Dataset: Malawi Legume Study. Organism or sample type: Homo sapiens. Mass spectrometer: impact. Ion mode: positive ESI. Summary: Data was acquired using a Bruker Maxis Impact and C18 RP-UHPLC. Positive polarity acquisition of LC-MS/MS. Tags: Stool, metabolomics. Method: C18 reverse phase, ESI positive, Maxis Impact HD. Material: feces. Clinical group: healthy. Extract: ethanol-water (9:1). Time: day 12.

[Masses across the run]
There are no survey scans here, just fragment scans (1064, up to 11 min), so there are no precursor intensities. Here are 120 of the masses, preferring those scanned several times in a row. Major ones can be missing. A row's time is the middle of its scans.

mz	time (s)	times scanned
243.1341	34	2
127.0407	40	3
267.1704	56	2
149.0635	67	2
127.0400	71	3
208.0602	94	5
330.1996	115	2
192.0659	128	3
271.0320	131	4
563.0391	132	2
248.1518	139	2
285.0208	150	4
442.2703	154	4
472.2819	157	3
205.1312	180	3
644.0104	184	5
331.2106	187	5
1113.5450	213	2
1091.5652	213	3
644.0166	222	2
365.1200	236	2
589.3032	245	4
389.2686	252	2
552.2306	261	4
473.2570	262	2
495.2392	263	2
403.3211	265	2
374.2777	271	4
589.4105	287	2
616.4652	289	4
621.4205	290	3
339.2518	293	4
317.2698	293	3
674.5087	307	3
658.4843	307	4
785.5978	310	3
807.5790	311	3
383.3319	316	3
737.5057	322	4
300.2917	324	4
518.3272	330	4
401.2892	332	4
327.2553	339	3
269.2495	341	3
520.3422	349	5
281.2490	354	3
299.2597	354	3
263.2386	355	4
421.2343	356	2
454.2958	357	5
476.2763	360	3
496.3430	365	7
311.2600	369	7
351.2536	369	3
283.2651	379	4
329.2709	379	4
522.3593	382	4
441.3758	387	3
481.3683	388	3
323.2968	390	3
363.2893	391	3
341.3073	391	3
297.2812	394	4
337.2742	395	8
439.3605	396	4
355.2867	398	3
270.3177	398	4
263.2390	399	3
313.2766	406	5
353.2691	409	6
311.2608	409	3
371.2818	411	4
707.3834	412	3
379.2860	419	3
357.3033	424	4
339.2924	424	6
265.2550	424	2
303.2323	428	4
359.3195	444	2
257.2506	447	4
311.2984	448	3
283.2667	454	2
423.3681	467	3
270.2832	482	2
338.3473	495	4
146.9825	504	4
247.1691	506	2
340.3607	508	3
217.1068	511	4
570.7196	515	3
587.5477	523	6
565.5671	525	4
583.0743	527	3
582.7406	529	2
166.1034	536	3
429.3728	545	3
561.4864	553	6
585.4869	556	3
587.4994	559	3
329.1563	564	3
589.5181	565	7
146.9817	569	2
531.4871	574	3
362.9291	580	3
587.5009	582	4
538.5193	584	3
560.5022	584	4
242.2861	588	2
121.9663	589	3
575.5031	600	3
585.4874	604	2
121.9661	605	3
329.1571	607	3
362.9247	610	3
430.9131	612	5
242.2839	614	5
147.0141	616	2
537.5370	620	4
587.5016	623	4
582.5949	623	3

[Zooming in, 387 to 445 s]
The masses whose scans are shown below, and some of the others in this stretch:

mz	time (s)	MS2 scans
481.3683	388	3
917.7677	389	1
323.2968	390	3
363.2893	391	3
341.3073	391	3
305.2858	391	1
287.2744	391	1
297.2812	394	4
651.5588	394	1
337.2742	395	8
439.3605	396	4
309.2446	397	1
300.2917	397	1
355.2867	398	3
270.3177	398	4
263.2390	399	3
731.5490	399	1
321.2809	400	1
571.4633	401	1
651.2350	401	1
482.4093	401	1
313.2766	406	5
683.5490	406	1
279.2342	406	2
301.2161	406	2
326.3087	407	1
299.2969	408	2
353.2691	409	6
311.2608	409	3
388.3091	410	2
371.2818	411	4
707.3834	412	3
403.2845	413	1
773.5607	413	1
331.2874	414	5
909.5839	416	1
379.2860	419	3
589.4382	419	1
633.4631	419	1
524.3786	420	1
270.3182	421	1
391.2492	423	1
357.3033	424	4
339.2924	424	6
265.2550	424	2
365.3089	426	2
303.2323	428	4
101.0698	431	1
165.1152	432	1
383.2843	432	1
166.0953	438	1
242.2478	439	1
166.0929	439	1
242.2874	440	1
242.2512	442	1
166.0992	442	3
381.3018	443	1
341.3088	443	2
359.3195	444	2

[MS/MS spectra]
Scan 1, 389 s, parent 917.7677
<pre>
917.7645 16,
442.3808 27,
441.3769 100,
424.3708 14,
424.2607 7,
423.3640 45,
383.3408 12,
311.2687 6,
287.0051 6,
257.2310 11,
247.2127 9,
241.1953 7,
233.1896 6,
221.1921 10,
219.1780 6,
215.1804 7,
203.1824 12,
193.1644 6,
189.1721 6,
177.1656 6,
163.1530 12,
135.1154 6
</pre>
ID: Best ion formula, uncertain: C60H101O6+.
Assigned peaks: 917.7645 C60H101O6+ (precursor); 441.3769 C30H49O2+; 423.3640 C30H47O+; 241.1953 C18H25+; 233.1896 C16H25O+; 221.1921 C15H25O+; 219.1780 C15H23O+; 215.1804 C16H23+; 203.1824 C15H23+; 177.1656 C13H21+

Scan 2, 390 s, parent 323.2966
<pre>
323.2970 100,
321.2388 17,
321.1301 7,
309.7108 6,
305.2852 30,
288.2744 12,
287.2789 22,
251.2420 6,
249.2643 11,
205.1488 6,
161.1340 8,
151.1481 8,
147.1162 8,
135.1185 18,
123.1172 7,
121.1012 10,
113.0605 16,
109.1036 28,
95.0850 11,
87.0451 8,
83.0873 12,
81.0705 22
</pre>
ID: Composition C21H39O2+; not identified further.
Assigned peaks: 323.2970 C21H39O2+ (precursor); 305.2852 C21H37O+ loss of H2O; 161.1340 C12H17+; 151.1481 C11H19+; 147.1162 C11H15+; 135.1185 C10H15+; 123.1172 C9H15+; 121.1012 C9H13+; 113.0605 C6H9O2+; 109.1036 C8H13+; 95.0850 C7H11+; 87.0451 C4H7O2+; 83.0873 C6H11+; 81.0705 C6H9+

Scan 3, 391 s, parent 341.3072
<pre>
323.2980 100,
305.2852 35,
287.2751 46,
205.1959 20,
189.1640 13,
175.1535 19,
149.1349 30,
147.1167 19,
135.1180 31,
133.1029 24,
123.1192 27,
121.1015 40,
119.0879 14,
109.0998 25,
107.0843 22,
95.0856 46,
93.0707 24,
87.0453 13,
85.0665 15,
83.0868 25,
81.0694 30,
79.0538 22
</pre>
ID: Composition C21H41O3+; not identified further.
Assigned peaks: 323.2980 C21H39O2+ loss of H2O; 305.2852 C21H37O+ loss of 2 H2O; 287.2751 C21H35+ loss of 3 H2O; 149.1349 C11H17+; 147.1167 C11H15+; 135.1180 C10H15+; 133.1029 C10H13+; 123.1192 C9H15+; 121.1015 C9H13+; 119.0879 C9H11+; 107.0843 C8H11+; 95.0856 C7H11+; 93.0707 C7H9+; 87.0453 C4H7O2+; 85.0665 C5H9O+; 83.0868 C6H11+; 81.0694 C6H9+; 79.0538 C6H7+

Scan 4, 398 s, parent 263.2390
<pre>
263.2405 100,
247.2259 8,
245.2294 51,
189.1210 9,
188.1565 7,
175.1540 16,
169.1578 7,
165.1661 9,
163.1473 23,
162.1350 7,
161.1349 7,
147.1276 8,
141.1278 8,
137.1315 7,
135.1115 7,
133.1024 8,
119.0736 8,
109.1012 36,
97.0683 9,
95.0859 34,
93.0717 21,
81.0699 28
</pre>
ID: Composition C18H31O+; not identified further. May be an in-source fragment.
Assigned peaks: 263.2405 C18H31O+ (precursor); 245.2294 C18H29+ loss of H2O; 169.1578 C11H21O+ loss of C7H10; 165.1661 C12H21+ loss of C6H10O; 163.1473 C12H19+; 161.1349 C12H17+; 141.1278 C9H17O+; 137.1315 C10H17+; 133.1024 C10H13+; 109.1012 C8H13+; 95.0859 C7H11+; 93.0717 C7H9+; 81.0699 C6H9+

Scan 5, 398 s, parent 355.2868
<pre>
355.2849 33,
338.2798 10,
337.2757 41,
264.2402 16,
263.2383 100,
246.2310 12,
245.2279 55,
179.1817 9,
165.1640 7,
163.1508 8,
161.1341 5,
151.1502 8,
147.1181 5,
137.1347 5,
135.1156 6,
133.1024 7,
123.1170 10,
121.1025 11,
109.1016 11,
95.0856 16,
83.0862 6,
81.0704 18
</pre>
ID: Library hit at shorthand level: MG 18:2 | C21H38O4 | [M+H]+. Double-bond position and branching are not determined.
Assigned peaks: 355.2849 C21H39O4+ (precursor); 337.2757 C21H37O3+ loss of H2O; 263.2383 C18H31O+ loss of C3H8O3; 245.2279 C18H29+; 179.1817 C13H23+; 165.1640 C12H21+; 163.1508 C12H19+; 161.1341 C12H17+; 151.1502 C11H19+; 147.1181 C11H15+; 137.1347 C10H17+; 135.1156 C10H15+; 133.1024 C10H13+; 123.1170 C9H15+; 121.1025 C9H13+; 109.1016 C8H13+; 95.0856 C7H11+; 83.0862 C6H11+; 81.0704 C6H9+

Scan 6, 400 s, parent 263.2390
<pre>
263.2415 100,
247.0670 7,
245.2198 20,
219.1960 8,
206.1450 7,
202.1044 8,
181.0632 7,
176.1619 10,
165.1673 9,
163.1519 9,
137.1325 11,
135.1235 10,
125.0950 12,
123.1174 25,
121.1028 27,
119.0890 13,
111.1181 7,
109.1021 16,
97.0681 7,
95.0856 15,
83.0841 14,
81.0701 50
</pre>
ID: Composition C18H31O+; not identified further. May be an in-source fragment.
Assigned peaks: 137.1325 C10H17+; 125.0950 C8H13O+; 123.1174 C9H15+; 121.1028 C9H13+; 111.1181 C8H15+; 109.1021 C8H13+; 95.0856 C7H11+; 83.0841 C6H11+; 81.0701 C6H9+

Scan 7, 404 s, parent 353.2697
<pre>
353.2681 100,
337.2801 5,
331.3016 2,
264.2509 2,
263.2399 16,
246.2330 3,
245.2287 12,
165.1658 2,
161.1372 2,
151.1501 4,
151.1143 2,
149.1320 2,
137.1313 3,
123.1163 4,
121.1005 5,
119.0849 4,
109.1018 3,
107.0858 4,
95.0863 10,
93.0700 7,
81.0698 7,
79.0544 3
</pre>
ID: Composition C21H37O4+; not identified further.
Assigned peaks: 353.2681 C21H37O4+ (precursor); 263.2399 C18H31O+ loss of C3H6O3; 245.2287 C18H29+; 165.1658 C12H21+; 151.1501 C11H19+; 151.1143 C10H15O+; 149.1320 C11H17+; 137.1313 C10H17+; 123.1163 C9H15+; 121.1005 C9H13+; 119.0849 C9H11+; 109.1018 C8H13+; 107.0858 C8H11+; 95.0863 C7H11+; 93.0700 C7H9+; 81.0698 C6H9+; 79.0544 C6H7+

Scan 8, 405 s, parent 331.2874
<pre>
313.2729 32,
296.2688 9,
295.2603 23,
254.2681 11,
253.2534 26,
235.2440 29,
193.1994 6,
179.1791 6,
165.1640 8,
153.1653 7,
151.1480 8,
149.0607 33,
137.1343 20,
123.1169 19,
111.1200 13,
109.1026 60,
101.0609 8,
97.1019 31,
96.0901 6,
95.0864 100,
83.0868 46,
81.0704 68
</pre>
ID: Level 3: C19H38O4 | [M+H]+ | 2,4-dihydroxyheptadecyl acetate or isomer | CCCCCCCCCCCCCC(O)CC(O)COC(C)=O Branching and double-bond position are not determined by this spectrum.
Assigned peaks: 313.2729 C19H37O3+ loss of H2O; 253.2534 C17H33O+ loss of C2H6O3; 235.2440 C17H31+; 165.1640 C12H21+; 151.1480 C11H19+; 137.1343 C10H17+; 123.1169 C9H15+; 109.1026 C8H13+; 97.1019 C7H13+; 95.0864 C7H11+; 83.0868 C6H11+; 81.0704 C6H9+

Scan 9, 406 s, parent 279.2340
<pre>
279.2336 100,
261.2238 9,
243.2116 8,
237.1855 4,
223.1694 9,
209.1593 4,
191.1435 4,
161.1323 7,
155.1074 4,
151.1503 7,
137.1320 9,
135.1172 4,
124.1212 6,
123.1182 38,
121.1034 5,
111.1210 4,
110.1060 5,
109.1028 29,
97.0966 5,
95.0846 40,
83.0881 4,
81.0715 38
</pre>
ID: Likely the lipid FA 18:3 (C18H30O2, [M+H]+).
Assigned peaks: 279.2336 C18H31O2+ (precursor); 261.2238 C18H29O+ loss of H2O; 243.2116 C18H27+ loss of 2 H2O; 237.1855 C15H25O2+ loss of C3H6; 223.1694 C14H23O2+ loss of C4H8; 191.1435 C13H19O+ loss of C5H12O; 161.1323 C12H17+; 155.1074 C9H15O2+; 151.1503 C11H19+; 137.1320 C10H17+; 135.1172 C10H15+; 123.1182 C9H15+; 121.1034 C9H13+; 109.1028 C8H13+; 95.0846 C7H11+; 81.0715 C6H9+

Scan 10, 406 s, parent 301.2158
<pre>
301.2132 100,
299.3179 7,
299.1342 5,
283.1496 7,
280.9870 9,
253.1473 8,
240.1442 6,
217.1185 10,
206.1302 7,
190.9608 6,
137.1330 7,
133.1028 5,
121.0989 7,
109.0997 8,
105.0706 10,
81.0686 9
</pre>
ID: Elutes with scan 9, and the two masses fit one molecule, C18H30O2, as [M+H]+ there and [M+Na]+ here. So this ion is probably C18H30NaO2+.
Assigned peaks: 301.2132 C18H30NaO2+ (precursor); 217.1185 C12H18NaO2+ loss of C6H12; 137.1330 C10H17+; 133.1028 C10H13+; 105.0706 C8H9+

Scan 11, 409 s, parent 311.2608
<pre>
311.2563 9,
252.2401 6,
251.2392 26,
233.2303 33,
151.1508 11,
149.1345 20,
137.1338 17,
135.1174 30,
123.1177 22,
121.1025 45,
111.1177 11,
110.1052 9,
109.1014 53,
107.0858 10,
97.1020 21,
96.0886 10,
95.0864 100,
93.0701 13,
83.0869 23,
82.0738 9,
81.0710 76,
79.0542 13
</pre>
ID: Composition C19H35O3+; not identified further. Likely class: Fatty Acyls.
Assigned peaks: 311.2563 C19H35O3+ (precursor); 251.2392 C17H31O+ loss of C2H4O2; 151.1508 C11H19+; 149.1345 C11H17+; 137.1338 C10H17+; 135.1174 C10H15+; 123.1177 C9H15+; 121.1025 C9H13+; 111.1177 C8H15+; 109.1014 C8H13+; 107.0858 C8H11+; 97.1020 C7H13+; 95.0864 C7H11+; 93.0701 C7H9+; 83.0869 C6H11+; 81.0710 C6H9+; 79.0542 C6H7+

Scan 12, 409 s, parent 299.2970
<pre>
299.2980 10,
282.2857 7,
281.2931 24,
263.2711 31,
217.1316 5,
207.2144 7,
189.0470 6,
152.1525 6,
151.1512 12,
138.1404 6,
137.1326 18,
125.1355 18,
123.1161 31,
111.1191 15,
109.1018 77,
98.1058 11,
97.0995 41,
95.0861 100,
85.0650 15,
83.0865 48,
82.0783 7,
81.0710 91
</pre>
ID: Composition C19H39O2+; not identified further.
Assigned peaks: 299.2980 C19H39O2+ (precursor); 137.1326 C10H17+; 123.1161 C9H15+; 111.1191 C8H15+; 109.1018 C8H13+; 95.0861 C7H11+; 85.0650 C5H9O+; 83.0865 C6H11+; 81.0710 C6H9+

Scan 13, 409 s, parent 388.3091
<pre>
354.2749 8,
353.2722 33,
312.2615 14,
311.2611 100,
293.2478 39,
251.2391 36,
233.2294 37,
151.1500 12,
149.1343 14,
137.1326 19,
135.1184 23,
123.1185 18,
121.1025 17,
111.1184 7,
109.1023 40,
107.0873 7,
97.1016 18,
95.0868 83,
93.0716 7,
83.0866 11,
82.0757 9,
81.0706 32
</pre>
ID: Tentatively 1,4r-diacetoxy-2r-hydroxy-n-heptadeca-16-ene, C=CCCCCCCCCCCCC(CC(O)COC(C)=O)OC(C)=O or a related isomer (C21H38O5, [M+NH4]+). Likely class: Fatty Acyls.
Assigned peaks: 353.2722 C21H37O4+ loss of H2O + NH3; 311.2611 C19H35O3+ loss of C2H7NO2; 293.2478 C19H33O2+; 251.2391 C17H31O+; 151.1500 C11H19+; 149.1343 C11H17+; 137.1326 C10H17+; 135.1184 C10H15+; 123.1185 C9H15+; 121.1025 C9H13+; 111.1184 C8H15+; 109.1023 C8H13+; 107.0873 C8H11+; 97.1016 C7H13+; 95.0868 C7H11+; 93.0716 C7H9+; 83.0866 C6H11+; 81.0706 C6H9+
Possible structures for C21H38O5 [M+NH4]+ (probability): 1,4r-diacetoxy-2r-hydroxy-n-heptadeca-16-ene, C=CCCCCCCCCCCCC(CC(O)COC(C)=O)OC(C)=O, p=0.30; [(2R,4R)-2-acetyloxy-1-hydroxyheptadec-16-en-4-yl] acetate, C=CCCCCCCCCCCCC(CC(CO)OC(C)=O)OC(C)=O, p=0.12; (9-acetyloxy-17-oxoheptadecan-8-yl) acetate, CCCCCCCC(OC(C)=O)C(CCCCCCCC=O)OC(C)=O, p=0.06; 1,2r-diacetoxy-4r-hydroxy-n-heptadeca-16-ene, C=CCCCCCCCCCCCC(O)CC(COC(C)=O)OC(C)=O, p=0.05; other, p=0.47

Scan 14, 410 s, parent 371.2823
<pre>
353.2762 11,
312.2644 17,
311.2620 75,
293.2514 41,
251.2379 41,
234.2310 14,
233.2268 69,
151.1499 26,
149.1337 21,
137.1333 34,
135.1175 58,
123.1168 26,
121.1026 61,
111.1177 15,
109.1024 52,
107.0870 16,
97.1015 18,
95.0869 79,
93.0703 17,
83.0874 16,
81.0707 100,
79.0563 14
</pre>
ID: Comes out with scan 13, and the two masses fit one molecule, C21H38O5, as [M+NH4]+ there and [M+H]+ here. That would make the ion C21H39O5+.
Assigned peaks: 311.2620 C19H35O3+ loss of C2H4O2; 293.2514 C19H33O2+ loss of C2H6O3; 251.2379 C17H31O+; 233.2268 C17H29+; 151.1499 C11H19+; 149.1337 C11H17+; 137.1333 C10H17+; 135.1175 C10H15+; 123.1168 C9H15+; 121.1026 C9H13+; 111.1177 C8H15+; 109.1024 C8H13+; 107.0870 C8H11+; 97.1015 C7H13+; 95.0869 C7H11+; 93.0703 C7H9+; 83.0874 C6H11+; 81.0707 C6H9+; 79.0563 C6H7+

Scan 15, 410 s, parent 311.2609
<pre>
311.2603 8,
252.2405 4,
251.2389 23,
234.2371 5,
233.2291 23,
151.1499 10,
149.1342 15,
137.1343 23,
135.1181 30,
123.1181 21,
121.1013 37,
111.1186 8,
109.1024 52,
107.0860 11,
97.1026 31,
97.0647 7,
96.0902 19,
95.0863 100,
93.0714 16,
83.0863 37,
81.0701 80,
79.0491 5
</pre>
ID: Composition C19H35O3+; not identified further. Likely class: Fatty Acyls.
Assigned peaks: 311.2603 C19H35O3+ (precursor); 251.2389 C17H31O+ loss of C2H4O2; 233.2291 C17H29+ loss of C2H6O3; 151.1499 C11H19+; 149.1342 C11H17+; 137.1343 C10H17+; 135.1181 C10H15+; 123.1181 C9H15+; 121.1013 C9H13+; 111.1186 C8H15+; 109.1024 C8H13+; 107.0860 C8H11+; 97.1026 C7H13+; 97.0647 C6H9O+; 95.0863 C7H11+; 93.0714 C7H9+; 83.0863 C6H11+; 81.0701 C6H9+

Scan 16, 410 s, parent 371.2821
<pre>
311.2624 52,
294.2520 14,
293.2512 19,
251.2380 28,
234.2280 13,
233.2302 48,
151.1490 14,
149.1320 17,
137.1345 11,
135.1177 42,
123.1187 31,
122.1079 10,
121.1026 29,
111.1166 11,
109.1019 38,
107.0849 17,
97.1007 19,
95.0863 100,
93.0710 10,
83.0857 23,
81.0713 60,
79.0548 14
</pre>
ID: Comes out with scan 13, and together they fit one molecule, C21H38O5, as [M+NH4]+ there and [M+H]+ here. So this ion is probably C21H39O5+.
Assigned peaks: 311.2624 C19H35O3+ loss of C2H4O2; 293.2512 C19H33O2+ loss of C2H6O3; 251.2380 C17H31O+; 233.2302 C17H29+; 151.1490 C11H19+; 149.1320 C11H17+; 137.1345 C10H17+; 135.1177 C10H15+; 123.1187 C9H15+; 121.1026 C9H13+; 111.1166 C8H15+; 109.1019 C8H13+; 107.0849 C8H11+; 97.1007 C7H13+; 95.0863 C7H11+; 93.0710 C7H9+; 83.0857 C6H11+; 81.0713 C6H9+; 79.0548 C6H7+

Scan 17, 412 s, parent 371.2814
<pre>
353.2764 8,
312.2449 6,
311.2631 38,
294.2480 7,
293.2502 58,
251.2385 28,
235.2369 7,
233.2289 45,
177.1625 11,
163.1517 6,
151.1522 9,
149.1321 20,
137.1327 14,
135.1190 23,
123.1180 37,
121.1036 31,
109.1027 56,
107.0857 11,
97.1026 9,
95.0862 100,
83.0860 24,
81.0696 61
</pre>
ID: Appears at about the same time as scan 13, and together they fit one molecule, C21H38O5, as [M+NH4]+ there and [M+H]+ here. The ion is then C21H39O5+.
Assigned peaks: 311.2631 C19H35O3+ loss of C2H4O2; 293.2502 C19H33O2+ loss of C2H6O3; 251.2385 C17H31O+; 233.2289 C17H29+; 149.1321 C11H17+; 137.1327 C10H17+; 135.1190 C10H15+; 123.1180 C9H15+; 121.1036 C9H13+; 109.1027 C8H13+; 107.0857 C8H11+; 97.1026 C7H13+; 95.0862 C7H11+; 83.0860 C6H11+; 81.0696 C6H9+

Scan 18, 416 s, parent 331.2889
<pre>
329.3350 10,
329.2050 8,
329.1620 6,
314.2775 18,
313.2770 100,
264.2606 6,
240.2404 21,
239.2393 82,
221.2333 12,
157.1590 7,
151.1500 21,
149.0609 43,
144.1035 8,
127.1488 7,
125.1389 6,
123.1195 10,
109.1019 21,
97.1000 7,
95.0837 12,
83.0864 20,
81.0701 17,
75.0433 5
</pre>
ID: Likely formula C19H38O4 ([M+H]+, ion C19H39O4+).
Assigned peaks: 313.2770 C19H37O3+ loss of H2O; 239.2393 C16H31O+ loss of C3H8O3; 157.1590 C10H21O+; 151.1500 C11H19+; 127.1488 C9H19+; 109.1019 C8H13+; 97.1000 C7H13+; 83.0864 C6H11+; 81.0701 C6H9+; 75.0433 C3H7O2+

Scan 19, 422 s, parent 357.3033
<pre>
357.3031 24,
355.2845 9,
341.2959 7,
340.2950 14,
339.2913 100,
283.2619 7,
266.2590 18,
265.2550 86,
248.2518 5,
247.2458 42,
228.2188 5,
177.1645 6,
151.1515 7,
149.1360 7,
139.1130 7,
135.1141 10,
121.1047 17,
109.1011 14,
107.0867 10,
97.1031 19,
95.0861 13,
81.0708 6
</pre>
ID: Tentative: MG 18:1 (C21H40O4, [M+H]+).
Assigned peaks: 357.3031 C21H41O4+ (precursor); 339.2913 C21H39O3+ loss of H2O; 283.2619 C18H35O2+ loss of C3H6O2; 265.2550 C18H33O+ loss of C3H8O3; 247.2458 C18H31+; 177.1645 C13H21+; 139.1130 C9H15O+; 109.1011 C8H13+; 107.0867 C8H11+; 97.1031 C7H13+; 95.0861 C7H11+; 81.0708 C6H9+

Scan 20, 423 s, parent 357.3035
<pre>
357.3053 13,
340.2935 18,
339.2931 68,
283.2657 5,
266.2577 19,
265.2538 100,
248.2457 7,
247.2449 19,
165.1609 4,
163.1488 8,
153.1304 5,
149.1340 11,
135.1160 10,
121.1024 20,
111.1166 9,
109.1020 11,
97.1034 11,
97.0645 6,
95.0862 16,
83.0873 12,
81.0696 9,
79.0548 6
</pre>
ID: Likely formula C21H40O4 ([M+H]+, ion C21H41O4+). Likely class: Glycerolipids.
Assigned peaks: 357.3053 C21H41O4+ (precursor); 339.2931 C21H39O3+ loss of H2O; 283.2657 C18H35O2+ loss of C3H6O2; 265.2538 C18H33O+ loss of C3H8O3; 247.2449 C18H31+; 163.1488 C12H19+; 149.1340 C11H17+; 135.1160 C10H15+; 121.1024 C9H13+; 111.1166 C8H15+; 109.1020 C8H13+; 97.1034 C7H13+; 97.0645 C6H9O+; 95.0862 C7H11+; 83.0873 C6H11+; 81.0696 C6H9+; 79.0548 C6H7+

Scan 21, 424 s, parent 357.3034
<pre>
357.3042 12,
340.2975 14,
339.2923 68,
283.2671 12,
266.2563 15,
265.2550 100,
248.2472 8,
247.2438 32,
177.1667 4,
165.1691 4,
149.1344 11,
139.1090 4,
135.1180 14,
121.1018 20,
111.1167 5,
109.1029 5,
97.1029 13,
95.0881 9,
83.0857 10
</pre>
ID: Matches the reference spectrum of MG 18:1: C21H40O4, ion [M+H]+.
Assigned peaks: 357.3042 C21H41O4+ (precursor); 339.2923 C21H39O3+ loss of H2O; 283.2671 C18H35O2+ loss of C3H6O2; 265.2550 C18H33O+ loss of C3H8O3; 247.2438 C18H31+; 177.1667 C13H21+; 149.1344 C11H17+; 135.1180 C10H15+; 121.1018 C9H13+; 111.1167 C8H15+; 109.1029 C8H13+; 97.1029 C7H13+; 83.0857 C6H11+

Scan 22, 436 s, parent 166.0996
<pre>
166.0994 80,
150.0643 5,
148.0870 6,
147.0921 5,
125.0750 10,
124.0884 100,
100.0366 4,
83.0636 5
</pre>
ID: Likely formula C8H11N3O ([M+H]+, ion C8H12N3O+). Likely class: Organonitrogen compounds.
Assigned peaks: 166.0994 C8H12N3O+ (precursor); 148.0870 C8H10N3+ loss of H2O; 124.0884 C6H10N3+ loss of C2H2O
Possible structures for C8H11N3O [M+H]+ (probability): N-(4,6-dimethylpyrimidin-2-yl)acetamide, CC(=O)Nc1nc(C)cc(C)n1, p=0.05; N-(2,5-dimethylpyrimidin-4-yl)acetamide, CC(=O)Nc1nc(C)ncc1C (in silico), p=0.05; other, p=0.90

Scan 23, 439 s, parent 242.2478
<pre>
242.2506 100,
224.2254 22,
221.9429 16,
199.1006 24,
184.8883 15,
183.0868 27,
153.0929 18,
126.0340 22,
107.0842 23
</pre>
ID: Best ion formula, uncertain: C15H32NO+. This scan alone may not settle the call.

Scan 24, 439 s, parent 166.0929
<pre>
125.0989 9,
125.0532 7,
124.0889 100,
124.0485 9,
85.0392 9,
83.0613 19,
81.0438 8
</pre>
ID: By mass alone: 85.0392 C3H5N2O+. No confident formula. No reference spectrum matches.

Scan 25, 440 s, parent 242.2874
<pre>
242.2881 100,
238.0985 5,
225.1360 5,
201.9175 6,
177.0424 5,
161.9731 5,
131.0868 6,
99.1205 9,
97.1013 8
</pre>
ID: Best ion formula, uncertain: C16H36N+. This scan alone may not settle the call.

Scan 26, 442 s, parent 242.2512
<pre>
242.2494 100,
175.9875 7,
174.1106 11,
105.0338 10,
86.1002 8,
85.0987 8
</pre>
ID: Best ion formula, uncertain: C15H32NO+. This scan alone may not settle the call.

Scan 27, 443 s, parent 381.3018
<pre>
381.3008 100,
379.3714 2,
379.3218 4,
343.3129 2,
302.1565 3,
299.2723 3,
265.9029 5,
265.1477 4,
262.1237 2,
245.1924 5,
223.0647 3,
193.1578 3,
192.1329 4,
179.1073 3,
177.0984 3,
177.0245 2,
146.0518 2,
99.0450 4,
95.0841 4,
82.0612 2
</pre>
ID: Composition C21H42NaO4+; not identified further. Another ion of the same compound would help confirm this.

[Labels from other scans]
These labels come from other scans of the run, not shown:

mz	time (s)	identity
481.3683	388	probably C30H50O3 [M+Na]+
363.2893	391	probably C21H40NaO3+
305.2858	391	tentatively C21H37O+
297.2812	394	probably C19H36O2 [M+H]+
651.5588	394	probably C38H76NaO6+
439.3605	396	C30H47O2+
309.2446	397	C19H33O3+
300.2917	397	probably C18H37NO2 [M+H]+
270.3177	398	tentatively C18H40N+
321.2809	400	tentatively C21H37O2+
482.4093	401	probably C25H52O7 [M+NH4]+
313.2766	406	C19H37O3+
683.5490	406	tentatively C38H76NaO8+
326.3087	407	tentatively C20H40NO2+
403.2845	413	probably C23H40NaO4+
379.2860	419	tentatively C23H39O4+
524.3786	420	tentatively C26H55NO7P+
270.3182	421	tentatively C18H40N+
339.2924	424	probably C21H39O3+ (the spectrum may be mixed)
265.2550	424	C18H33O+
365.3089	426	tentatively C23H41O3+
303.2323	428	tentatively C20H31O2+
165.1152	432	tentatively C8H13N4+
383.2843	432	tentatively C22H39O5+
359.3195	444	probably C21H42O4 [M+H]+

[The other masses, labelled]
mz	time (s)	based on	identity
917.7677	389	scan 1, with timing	probably [2M+H]+ of the molecule that gives 481.3683 (C30H50O3)
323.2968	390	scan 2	C21H39O2+
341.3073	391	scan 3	C21H41O3+
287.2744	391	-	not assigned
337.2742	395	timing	probably [M+H-H2O]+ of the molecule that gives 355.2867 (putatively MG 18:2)
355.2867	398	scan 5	putatively MG 18:2, C21H38O4 [M+H]+
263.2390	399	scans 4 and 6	C18H31O+
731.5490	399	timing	probably [2M+Na]+ of the molecule that gives 355.2867 (putatively MG 18:2)
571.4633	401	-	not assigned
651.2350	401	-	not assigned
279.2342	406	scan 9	likely FA 18:3, C18H30O2 [M+H]+
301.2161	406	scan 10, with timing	probably [M+Na]+ of the molecule that gives 279.2342 (likely FA 18:3)
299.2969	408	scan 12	C19H39O2+
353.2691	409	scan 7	C21H37O4+
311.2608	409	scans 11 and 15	C19H35O3+
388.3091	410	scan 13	tentatively 1,4r-diacetoxy-2r-hydroxy-n-heptadeca-16-ene or an isomer, C21H38O5 [M+NH4]+
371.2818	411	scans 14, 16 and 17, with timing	probably [M+H]+ of the molecule that gives 388.3091 (tentatively 1,4r-diacetoxy-2r-hydroxy-n-heptadeca-16-ene or an isomer)
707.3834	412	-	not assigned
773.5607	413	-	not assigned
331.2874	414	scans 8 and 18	tentatively 2,4-dihydroxyheptadecyl acetate or an isomer, C19H38O4 [M+H]+
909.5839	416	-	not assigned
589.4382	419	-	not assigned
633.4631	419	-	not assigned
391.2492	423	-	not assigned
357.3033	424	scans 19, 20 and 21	putatively MG 18:1, C21H40O4 [M+H]+
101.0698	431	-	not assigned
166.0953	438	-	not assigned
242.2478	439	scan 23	tentatively C15H32NO+
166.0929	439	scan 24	not assigned
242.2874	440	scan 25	tentatively C16H36N+
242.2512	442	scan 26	tentatively C15H32NO+
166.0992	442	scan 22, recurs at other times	probably C8H11N3O [M+H]+ (perhaps background, or a peak's tail)
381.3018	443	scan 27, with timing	probably [M+Na]+ of the molecule that gives 359.3195 (C21H42O4)
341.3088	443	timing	probably [M+H-H2O]+ of the molecule that gives 359.3195 (C21H42O4)

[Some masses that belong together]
- At 388 s, 2 masses probably come from one molecule, C30H50O3: 481.3683 [M+Na]+ and 917.7677 [2M+H]+.
- At 398 s, 3 masses probably come from one molecule, putatively MG 18:2 (C21H38O4): 355.2867 [M+H]+, 337.2742 [M+H-H2O]+ and 731.5490 [2M+Na]+.
- At 406 s, 2 masses probably come from one molecule, likely FA 18:3 (C18H30O2): 279.2342 [M+H]+ and 301.2161 [M+Na]+.
- At 410 s, 2 masses probably come from one molecule, tentatively 1,4r-diacetoxy-2r-hydroxy-n-heptadeca-16-ene or an isomer (C21H38O5): 388.3091 [M+NH4]+ and 371.2818 [M+H]+.
- At 444 s, 3 masses probably come from one molecule, C21H42O4: 359.3195 [M+H]+, 381.3018 [M+Na]+ and 341.3088 [M+H-H2O]+.